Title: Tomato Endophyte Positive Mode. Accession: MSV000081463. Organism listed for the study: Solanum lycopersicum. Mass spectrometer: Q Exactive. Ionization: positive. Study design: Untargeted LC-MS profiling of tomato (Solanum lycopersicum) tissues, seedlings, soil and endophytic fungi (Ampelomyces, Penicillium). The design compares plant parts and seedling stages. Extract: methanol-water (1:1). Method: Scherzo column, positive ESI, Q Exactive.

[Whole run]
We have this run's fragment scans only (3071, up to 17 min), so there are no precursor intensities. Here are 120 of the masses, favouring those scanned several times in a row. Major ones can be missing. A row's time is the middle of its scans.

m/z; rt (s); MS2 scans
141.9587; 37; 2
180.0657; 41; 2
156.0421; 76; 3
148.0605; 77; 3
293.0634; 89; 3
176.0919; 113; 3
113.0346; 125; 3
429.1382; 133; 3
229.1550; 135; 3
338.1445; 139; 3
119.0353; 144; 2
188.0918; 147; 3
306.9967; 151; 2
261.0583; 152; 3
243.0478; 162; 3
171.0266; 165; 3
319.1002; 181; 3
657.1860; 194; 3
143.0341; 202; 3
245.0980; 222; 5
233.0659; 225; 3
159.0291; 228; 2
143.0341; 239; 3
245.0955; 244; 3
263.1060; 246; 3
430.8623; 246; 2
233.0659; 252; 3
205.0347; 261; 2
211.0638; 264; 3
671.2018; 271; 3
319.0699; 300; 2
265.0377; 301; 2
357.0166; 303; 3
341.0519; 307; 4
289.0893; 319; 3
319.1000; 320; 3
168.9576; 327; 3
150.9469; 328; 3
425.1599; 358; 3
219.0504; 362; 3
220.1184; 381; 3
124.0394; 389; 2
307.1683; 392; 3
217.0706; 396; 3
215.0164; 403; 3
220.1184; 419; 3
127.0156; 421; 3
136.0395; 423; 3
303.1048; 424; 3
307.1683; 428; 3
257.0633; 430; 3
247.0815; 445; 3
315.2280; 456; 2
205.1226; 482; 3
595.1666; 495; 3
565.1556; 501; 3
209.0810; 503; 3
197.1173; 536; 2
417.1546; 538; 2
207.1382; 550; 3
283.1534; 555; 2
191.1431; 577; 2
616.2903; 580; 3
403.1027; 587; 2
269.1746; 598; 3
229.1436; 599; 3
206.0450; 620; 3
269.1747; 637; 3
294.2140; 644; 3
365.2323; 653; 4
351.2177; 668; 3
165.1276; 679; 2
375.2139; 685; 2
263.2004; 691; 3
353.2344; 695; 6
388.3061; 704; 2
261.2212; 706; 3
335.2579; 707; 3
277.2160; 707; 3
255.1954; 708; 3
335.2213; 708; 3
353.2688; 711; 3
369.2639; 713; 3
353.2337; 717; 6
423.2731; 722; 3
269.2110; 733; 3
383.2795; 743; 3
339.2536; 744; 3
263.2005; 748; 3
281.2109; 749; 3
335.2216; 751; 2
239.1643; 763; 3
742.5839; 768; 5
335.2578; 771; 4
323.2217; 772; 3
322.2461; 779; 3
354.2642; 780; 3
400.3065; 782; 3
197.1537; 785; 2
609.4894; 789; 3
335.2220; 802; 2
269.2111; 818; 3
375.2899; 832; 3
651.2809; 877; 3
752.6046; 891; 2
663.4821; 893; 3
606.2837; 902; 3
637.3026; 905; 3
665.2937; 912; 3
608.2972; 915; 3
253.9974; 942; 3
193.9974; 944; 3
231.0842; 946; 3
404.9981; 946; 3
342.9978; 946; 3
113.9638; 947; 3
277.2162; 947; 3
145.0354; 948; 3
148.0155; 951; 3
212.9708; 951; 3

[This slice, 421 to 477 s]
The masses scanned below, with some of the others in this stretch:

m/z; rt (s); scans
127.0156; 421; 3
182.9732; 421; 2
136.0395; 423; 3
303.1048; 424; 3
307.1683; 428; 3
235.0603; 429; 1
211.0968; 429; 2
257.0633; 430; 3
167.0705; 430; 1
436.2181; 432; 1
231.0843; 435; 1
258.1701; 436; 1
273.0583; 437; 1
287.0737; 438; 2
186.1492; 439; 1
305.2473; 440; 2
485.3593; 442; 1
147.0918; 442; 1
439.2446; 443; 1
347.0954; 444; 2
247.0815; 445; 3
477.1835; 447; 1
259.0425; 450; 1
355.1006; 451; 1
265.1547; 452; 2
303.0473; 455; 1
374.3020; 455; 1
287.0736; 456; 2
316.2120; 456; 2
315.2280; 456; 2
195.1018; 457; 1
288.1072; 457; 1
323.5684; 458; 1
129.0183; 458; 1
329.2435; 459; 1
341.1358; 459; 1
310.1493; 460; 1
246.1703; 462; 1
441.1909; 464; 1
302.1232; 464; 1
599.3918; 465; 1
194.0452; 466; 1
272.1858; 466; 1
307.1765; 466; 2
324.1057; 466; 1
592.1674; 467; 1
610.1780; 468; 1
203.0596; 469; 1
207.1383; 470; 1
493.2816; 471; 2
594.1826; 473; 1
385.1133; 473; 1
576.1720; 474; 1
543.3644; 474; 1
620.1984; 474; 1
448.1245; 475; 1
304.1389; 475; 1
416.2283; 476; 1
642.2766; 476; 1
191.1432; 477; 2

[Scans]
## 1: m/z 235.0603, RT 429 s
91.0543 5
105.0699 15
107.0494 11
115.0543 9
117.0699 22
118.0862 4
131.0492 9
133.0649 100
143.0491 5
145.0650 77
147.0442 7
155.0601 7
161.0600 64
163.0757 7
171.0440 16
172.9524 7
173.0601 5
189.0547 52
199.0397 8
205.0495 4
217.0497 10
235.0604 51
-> Ion C12H11O5+, likely [M+H]+ of C12H10O5; structure open. Estimated probability 0.85.
Assigned peaks:
91.0543 = C7H7+
105.0699 = C8H9+
107.0494 = C7H7O+
115.0543 = C9H7+
117.0699 = C9H9+
131.0492 = C9H7O+
133.0649 = C9H9O+
143.0491 = C10H7O+
145.0650 = C10H9O+
147.0442 = C9H7O2+
161.0600 = C10H9O2+
163.0757 = C10H11O2+
171.0440 = C11H7O2+
173.0601 = C11H9O2+
189.0547 = C11H9O3+
199.0397 = C12H7O3+
205.0495 = C11H9O4+
217.0497 = C12H9O4+
235.0604 = precursor

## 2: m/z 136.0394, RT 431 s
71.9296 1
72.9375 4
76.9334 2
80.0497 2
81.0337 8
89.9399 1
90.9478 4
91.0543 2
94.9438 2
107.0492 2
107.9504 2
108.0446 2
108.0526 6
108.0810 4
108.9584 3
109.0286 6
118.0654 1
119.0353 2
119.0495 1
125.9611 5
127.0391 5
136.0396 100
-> Ion C7H6NO2+, likely [M+H]+ of C7H5NO2; structure open.

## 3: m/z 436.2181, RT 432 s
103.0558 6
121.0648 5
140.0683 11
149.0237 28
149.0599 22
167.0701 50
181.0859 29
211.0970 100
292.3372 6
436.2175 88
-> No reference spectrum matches. Tentative formulas, best first: C19H34NO10+, score 0.88. Under C19H34NO10+: fragments: 211.0970 C11H15O4+, 181.0859 C10H13O3+, 167.0701 C9H11O3+, 149.0599 C9H9O2+, 149.0237 C8H5O3+, 121.0648 C8H9O+.

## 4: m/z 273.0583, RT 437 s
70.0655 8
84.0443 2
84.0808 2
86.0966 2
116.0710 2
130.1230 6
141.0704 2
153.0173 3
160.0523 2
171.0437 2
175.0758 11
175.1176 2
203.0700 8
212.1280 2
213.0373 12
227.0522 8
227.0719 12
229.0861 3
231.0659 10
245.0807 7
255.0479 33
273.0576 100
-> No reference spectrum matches. No confident formula. Neutral losses: H2O to 255.0479, CH2O2 to 227.0522, C2H4O2 to 213.0373. Small ions: 141.0704 C11H9+, 84.0443 C4H6NO+, 70.0655 C4H8N+.

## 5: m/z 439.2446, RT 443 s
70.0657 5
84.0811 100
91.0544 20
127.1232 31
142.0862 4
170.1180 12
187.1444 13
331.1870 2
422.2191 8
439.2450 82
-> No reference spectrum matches. Tentative formulas, best first: C22H35N2O7+, score 0.68; C23H39N2O2S2+, score 0.28. Under C22H35N2O7+: assigned ions: 422.2191 C22H32NO7+, 187.1444 C9H19N2O2+, 170.1180 C9H16NO2+, 142.0862 C7H12NO2+, 127.1232 C7H15N2+, 91.0544 C7H7+, 84.0811 C5H10N+, 70.0657 C4H8N+.

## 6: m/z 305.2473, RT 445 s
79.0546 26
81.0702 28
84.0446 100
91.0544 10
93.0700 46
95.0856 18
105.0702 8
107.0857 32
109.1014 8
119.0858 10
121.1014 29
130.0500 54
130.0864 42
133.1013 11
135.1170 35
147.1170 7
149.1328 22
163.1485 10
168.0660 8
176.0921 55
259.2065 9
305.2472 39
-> The ion is C20H33O2+. Estimated probability 0.97.
Assigned peaks:
79.0546 = C6H7+
81.0702 = C6H9+
91.0544 = C7H7+
93.0700 = C7H9+
95.0856 = C7H11+
105.0702 = C8H9+
107.0857 = C8H11+
109.1014 = C8H13+
119.0858 = C9H11+
133.1013 = C10H13+
135.1170 = C10H15+
147.1170 = C11H15+
149.1328 = C11H17+
163.1485 = C12H19+
259.2065 = C18H27O+
305.2472 = precursor

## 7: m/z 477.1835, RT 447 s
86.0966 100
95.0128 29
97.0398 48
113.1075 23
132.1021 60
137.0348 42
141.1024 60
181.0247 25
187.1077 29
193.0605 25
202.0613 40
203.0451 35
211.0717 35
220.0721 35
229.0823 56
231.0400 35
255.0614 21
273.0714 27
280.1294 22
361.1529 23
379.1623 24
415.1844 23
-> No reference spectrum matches. Tentative formulas, best first: C18H29N4O11+, score 0.34. Small ions: 141.1024 C7H13N2O+, 132.1021 C6H14NO2+, 113.1075 C6H13N2+, 97.0398 C4H5N2O+, 95.0128 C5H3O2+, 86.0966 C5H12N+.

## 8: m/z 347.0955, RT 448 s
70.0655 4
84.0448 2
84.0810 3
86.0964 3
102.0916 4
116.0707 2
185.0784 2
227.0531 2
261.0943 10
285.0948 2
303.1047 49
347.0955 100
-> Ion C12H20NaO10+, likely [M+Na]+ of C12H20O10; structure open. Estimated probability 0.89.
Assigned peaks:
227.0531 = C8H12NaO6+
261.0943 = C9H18NaO7+
285.0948 = C11H18NaO7+
303.1047 = C11H20NaO8+
347.0955 = precursor

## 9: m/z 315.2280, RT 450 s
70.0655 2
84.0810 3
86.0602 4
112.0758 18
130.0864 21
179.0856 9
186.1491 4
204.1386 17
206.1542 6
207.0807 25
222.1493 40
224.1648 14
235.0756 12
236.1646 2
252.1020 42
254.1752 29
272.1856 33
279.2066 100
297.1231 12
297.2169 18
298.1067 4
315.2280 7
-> Tentative composition C16H31N2O4+. Estimated probability 0.63.
Assigned peaks:
112.0758 = C6H10NO+
130.0864 = C6H12NO2+
204.1386 = C13H18NO+
206.1542 = C13H20NO+
222.1493 = C13H20NO2+
224.1648 = C13H22NO2+
254.1752 = C14H24NO3+
272.1856 = C14H26NO4+
279.2066 = C16H27N2O2+
297.2169 = C16H29N2O3+
315.2280 = precursor

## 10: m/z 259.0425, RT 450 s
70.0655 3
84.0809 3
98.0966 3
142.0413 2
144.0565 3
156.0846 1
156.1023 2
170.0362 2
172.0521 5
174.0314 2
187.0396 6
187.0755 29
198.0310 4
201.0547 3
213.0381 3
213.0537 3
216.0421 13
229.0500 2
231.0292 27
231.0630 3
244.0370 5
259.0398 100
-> Reads as calcium adduct ion (CaC8H15N2O3S+). Estimated probability 0.58.

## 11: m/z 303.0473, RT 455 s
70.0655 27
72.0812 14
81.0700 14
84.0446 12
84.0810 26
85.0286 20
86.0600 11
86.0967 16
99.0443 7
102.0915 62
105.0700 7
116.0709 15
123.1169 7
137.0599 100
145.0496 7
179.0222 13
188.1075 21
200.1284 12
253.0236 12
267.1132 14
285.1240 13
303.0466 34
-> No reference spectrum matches. Tentative formulas, best first: C11H15N2O4S2+, score 0.53. If right, neutral C11H14N2O4S2, [M+H]+. Under C11H15N2O4S2+: peaks explained: 145.0496 C6H9O4+, 137.0599 C8H9O2+, 123.1169 C9H15+, 116.0709 C5H10NO2+, 105.0700 C8H9+, 102.0915 C5H12NO+, 99.0443 C5H7O2+, 86.0967 C5H12N+, 86.0600 C4H8NO+, 85.0286 C4H5O2+, 84.0810 C5H10N+, 84.0446 C4H6NO+, 81.0700 C6H9+, 72.0812 C4H10N+, 70.0655 C4H8N+.

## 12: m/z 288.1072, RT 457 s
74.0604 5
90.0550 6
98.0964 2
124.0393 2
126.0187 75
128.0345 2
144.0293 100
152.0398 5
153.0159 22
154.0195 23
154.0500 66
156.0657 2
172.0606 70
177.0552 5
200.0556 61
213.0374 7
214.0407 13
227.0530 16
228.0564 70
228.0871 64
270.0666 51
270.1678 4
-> Tentative composition C12H18NO7+. This ion alone may not settle the call. Estimated probability 0.82.
Assigned peaks:
74.0604 = C3H8NO+
90.0550 = C3H8NO2+
126.0187 = C5H4NO3+
144.0293 = C5H6NO4+
154.0500 = C7H8NO3+
172.0606 = C7H10NO4+
177.0552 = C10H9O3+
200.0556 = C8H10NO5+
228.0871 = C10H14NO5+

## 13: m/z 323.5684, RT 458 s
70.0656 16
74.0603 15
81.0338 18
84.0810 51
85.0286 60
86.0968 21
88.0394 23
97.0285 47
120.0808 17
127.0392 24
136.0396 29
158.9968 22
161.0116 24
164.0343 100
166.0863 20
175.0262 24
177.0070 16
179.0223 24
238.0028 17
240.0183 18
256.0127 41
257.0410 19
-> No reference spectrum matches. No confident formula. Small ions: 120.0808 C8H10N+, 97.0285 C5H5O2+, 88.0394 C3H6NO2+, 86.0968 C5H12N+, 85.0286 C4H5O2+, 84.0810 C5H10N+, 81.0338 C5H5O+, 74.0603 C3H8NO+, 70.0656 C4H8N+.

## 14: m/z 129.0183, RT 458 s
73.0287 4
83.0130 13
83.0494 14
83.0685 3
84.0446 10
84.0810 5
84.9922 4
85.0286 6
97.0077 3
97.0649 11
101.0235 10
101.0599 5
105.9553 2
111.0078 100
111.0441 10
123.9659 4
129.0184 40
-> Ion C5H5O4+, likely [M+H]+ of C5H4O4; structure open. Estimated probability 0.74.
Assigned peaks:
73.0287 = C3H5O2+
83.0130 = C4H3O2+
85.0286 = C4H5O2+
101.0235 = C4H5O3+
111.0078 = C5H3O3+
129.0184 = precursor

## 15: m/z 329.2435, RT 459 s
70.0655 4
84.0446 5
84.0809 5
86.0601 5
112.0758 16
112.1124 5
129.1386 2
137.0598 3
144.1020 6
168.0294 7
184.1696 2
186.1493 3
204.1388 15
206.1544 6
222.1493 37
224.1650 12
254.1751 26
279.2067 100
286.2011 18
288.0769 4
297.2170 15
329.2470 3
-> Tentative composition C20H34NaO2+. This ion alone may not settle the call. Some main peaks are unassigned, so the spectrum may be mixed.

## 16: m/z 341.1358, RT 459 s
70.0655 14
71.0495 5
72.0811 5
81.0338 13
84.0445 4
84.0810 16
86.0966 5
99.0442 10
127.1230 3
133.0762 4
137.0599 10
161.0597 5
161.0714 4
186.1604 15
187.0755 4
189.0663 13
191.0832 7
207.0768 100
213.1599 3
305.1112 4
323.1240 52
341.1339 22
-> Tentative composition C15H21N2O7+. Estimated probability 0.57.
Possible structures for C15H20N2O7 [M+H]+ (probability):
Cc1cc2[nH]c(=O)c(=O)n(CC(O)C(O)C(O)CO)c2cc1CO (in silico) 0.12
other 0.88
Assigned peaks:
70.0655 = C4H8N+
71.0495 = C4H7O+
72.0811 = C4H10N+
81.0338 = C5H5O+
84.0810 = C5H10N+
86.0966 = C5H12N+
99.0442 = C5H7O2+
137.0599 = C8H9O2+
161.0597 = C10H9O2+
189.0663 = C10H9N2O2+
207.0768 = C10H11N2O3+
323.1240 = C15H19N2O6+
341.1339 = precursor

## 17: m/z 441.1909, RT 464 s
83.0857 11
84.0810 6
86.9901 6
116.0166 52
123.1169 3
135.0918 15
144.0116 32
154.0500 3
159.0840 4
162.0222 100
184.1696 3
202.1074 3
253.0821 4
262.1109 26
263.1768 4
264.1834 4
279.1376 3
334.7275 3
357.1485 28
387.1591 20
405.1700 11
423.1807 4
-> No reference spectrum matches. Tentative formulas, best first: C17H33N2O9S+, score 0.13. Neutral losses: 2 H2O to 405.1700, 3 H2O to 387.1591. Small ions: 135.0918 C8H11N2+, 84.0810 C5H10N+, 83.0857 C6H11+.

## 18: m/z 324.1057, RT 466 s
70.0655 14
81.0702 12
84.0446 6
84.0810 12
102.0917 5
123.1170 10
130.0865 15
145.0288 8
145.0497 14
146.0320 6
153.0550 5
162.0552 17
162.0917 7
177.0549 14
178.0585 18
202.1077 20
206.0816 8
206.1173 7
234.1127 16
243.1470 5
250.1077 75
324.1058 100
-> Ion C13H19NNaO7+, likely [M+Na]+ of C13H19NO7; structure open. This ion alone may not settle the call. Estimated probability 0.74.
Assigned peaks:
70.0655 = C4H8N+
81.0702 = C6H9+
84.0446 = C4H6NO+
84.0810 = C5H10N+
102.0917 = C5H12NO+
123.1170 = C9H15+
130.0865 = C6H12NO2+
145.0288 = C9H5O2+
145.0497 = C6H9O4+
153.0550 = C8H9O3+
162.0552 = C9H8NO2+
162.0917 = C10H12NO+
177.0549 = C10H9O3+
202.1077 = C9H16NO4+
206.0816 = C11H12NO3+
206.1173 = C12H16NO2+
250.1077 = C13H16NO4+
324.1058 = precursor

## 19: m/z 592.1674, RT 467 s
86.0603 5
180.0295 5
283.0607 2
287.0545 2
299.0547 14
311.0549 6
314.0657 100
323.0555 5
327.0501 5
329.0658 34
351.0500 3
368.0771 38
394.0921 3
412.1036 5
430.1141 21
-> Tentative composition C27H30NO14+. Estimated probability 0.50.
Assigned peaks:
86.0603 = C4H8NO+
180.0295 = C8H6NO4+
299.0547 = C16H11O6+
311.0549 = C17H11O6+
314.0657 = C16H12NO6+
323.0555 = C18H11O6+
327.0501 = C17H11O7+
329.0658 = C17H13O7+
368.0771 = C19H14NO7+
412.1036 = C21H18NO8+
430.1141 = C21H20NO9+

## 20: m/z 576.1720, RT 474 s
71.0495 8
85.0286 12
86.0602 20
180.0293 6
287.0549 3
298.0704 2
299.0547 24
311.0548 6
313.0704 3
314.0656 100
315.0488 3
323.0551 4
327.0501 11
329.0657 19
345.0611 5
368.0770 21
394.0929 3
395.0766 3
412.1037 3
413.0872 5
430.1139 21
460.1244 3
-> The ion is C27H30NO13+. This ion alone may not settle the call. Estimated probability 0.93.
Assigned peaks:
71.0495 = C4H7O+
85.0286 = C4H5O2+
86.0602 = C4H8NO+
180.0293 = C8H6NO4+
299.0547 = C16H11O6+
311.0548 = C17H11O6+
314.0656 = C16H12NO6+
323.0551 = C18H11O6+
327.0501 = C17H11O7+
329.0657 = C17H13O7+
345.0611 = C17H13O8+
368.0770 = C19H14NO7+
413.0872 = C21H17O9+
430.1139 = C21H20NO9+

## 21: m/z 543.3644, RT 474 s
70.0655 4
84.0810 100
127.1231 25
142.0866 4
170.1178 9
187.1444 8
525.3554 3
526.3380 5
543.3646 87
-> Ion C28H51N2O8+, likely [M+H]+ of C28H50N2O8; structure open. Estimated probability 0.85.
Assigned peaks:
70.0655 = C4H8N+
84.0810 = C5H10N+
127.1231 = C7H15N2+
170.1178 = C9H16NO2+
187.1444 = C9H19N2O2+
526.3380 = C28H48NO8+
543.3646 = precursor

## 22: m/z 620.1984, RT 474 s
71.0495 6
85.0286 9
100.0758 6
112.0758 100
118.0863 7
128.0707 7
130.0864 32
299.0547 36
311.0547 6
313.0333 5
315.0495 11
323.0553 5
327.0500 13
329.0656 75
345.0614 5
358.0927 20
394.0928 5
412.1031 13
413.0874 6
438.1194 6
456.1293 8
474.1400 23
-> Ion C29H34NO14+, likely [M+H]+ of C29H33NO14; structure open. Estimated probability 0.93.
Assigned peaks:
71.0495 = C4H7O+
85.0286 = C4H5O2+
100.0758 = C5H10NO+
112.0758 = C6H10NO+
118.0863 = C5H12NO2+
128.0707 = C6H10NO2+
130.0864 = C6H12NO2+
299.0547 = C16H11O6+
311.0547 = C17H11O6+
313.0333 = C16H9O7+
315.0495 = C16H11O7+
323.0553 = C18H11O6+
327.0500 = C17H11O7+
329.0656 = C17H13O7+
345.0614 = C17H13O8+
358.0927 = C18H16NO7+
394.0928 = C21H16NO7+
412.1031 = C21H18NO8+
413.0874 = C21H17O9+
438.1194 = C23H20NO8+
456.1293 = C23H22NO9+
474.1400 = C23H24NO10+

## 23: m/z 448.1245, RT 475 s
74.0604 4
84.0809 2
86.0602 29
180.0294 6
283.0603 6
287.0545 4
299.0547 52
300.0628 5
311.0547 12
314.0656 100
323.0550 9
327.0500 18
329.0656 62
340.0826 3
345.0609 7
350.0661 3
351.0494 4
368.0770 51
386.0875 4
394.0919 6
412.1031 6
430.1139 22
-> The ion is C21H22NO10+. Estimated probability 1.00. Likely class: Flavonoids.
Assigned peaks:
74.0604 = C3H8NO+
86.0602 = C4H8NO+
180.0294 = C8H6NO4+
283.0603 = C16H11O5+
287.0545 = C15H11O6+
299.0547 = C16H11O6+
311.0547 = C17H11O6+
314.0656 = C16H12NO6+
323.0550 = C18H11O6+
327.0500 = C17H11O7+
329.0656 = C17H13O7+
345.0609 = C17H13O8+
351.0494 = C19H11O7+
368.0770 = C19H14NO7+
386.0875 = C19H16NO8+
394.0919 = C21H16NO7+
412.1031 = C21H18NO8+
430.1139 = C21H20NO9+

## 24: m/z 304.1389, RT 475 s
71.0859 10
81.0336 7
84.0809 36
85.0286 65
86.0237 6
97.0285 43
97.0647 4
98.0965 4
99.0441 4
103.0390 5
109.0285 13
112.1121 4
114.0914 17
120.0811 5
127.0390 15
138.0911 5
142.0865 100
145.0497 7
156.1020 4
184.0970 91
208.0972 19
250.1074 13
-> The ion is C13H22NO7+. Estimated probability 0.98.
Assigned peaks:
71.0859 = C5H11+
81.0336 = C5H5O+
84.0809 = C5H10N+
85.0286 = C4H5O2+
86.0237 = C3H4NO2+
97.0285 = C5H5O2+
97.0647 = C6H9O+
98.0965 = C6H12N+
103.0390 = C4H7O3+
109.0285 = C6H5O2+
114.0914 = C6H12NO+
120.0811 = C8H10N+
127.0390 = C6H7O3+
138.0911 = C8H12NO+
142.0865 = C7H12NO2+
145.0497 = C6H9O4+
184.0970 = C9H14NO3+
208.0972 = C11H14NO3+
250.1074 = C13H16NO4+

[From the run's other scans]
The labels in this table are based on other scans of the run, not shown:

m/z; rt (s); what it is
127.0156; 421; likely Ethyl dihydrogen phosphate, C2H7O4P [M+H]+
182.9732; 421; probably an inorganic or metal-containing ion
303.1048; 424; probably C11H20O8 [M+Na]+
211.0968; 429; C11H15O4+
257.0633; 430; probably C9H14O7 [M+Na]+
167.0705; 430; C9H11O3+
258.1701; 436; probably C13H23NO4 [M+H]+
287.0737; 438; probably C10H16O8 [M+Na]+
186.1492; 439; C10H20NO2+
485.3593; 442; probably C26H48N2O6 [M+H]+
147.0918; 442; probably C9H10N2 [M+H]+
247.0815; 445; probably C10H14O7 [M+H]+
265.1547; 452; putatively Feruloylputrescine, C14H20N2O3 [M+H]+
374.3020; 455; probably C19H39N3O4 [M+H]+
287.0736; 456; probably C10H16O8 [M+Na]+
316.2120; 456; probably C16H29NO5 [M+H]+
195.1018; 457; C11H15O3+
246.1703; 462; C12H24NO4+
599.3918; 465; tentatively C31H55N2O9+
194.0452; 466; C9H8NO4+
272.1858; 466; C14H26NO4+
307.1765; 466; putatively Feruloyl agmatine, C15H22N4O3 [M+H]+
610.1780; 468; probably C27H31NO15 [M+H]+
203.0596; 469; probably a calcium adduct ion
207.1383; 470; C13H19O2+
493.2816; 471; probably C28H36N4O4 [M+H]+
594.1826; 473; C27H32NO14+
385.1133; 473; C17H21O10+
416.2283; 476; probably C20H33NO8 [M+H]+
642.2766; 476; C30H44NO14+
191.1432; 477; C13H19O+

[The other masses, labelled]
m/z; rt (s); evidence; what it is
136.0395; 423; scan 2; probably C7H5NO2 [M+H]+
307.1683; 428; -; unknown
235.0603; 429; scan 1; probably C12H10O5 [M+H]+
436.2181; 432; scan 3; unknown
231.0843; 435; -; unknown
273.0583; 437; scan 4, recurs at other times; unknown (perhaps background, or a peak's tail)
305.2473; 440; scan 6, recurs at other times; C20H33O2+ (perhaps background, or a peak's tail)
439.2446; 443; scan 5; unknown
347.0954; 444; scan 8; probably C12H20O10 [M+Na]+
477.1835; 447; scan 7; unknown
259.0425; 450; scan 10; probably a calcium adduct ion
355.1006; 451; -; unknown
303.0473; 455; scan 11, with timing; probably [M+K]+ of the molecule that gives 287.0736 (C10H16O8)
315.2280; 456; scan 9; tentatively C16H31N2O4+
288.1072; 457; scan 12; tentatively C12H18NO7+
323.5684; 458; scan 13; unknown
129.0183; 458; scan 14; probably C5H4O4 [M+H]+
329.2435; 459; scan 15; tentatively C20H34NaO2+ (the spectrum may be mixed)
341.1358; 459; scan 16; tentatively C15H21N2O7+
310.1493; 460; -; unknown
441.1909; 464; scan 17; unknown
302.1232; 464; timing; probably [M+H]+ of the molecule that gives 324.1057 (C13H19NO7)
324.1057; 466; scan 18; probably C13H19NO7 [M+Na]+
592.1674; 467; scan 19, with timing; probably [M+H-H2O]+ of the molecule that gives 610.1780 (C27H31NO15)
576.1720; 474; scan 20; probably C27H30NO13+
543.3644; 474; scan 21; probably C28H50N2O8 [M+H]+
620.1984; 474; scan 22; probably C29H33NO14 [M+H]+
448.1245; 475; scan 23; C21H22NO10+
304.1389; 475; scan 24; C13H22NO7+

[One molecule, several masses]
- At 456 s, 2 masses probably come from one molecule, C10H16O8: 287.0736 [M+Na]+ and 303.0473 [M+K]+.
- At 466 s, 2 masses probably come from one molecule, C13H19NO7: 324.1057 [M+Na]+ and 302.1232 [M+H]+.
- At 468 s, 2 masses probably come from one molecule, C27H31NO15: 610.1780 [M+H]+ and 592.1674 [M+H-H2O]+.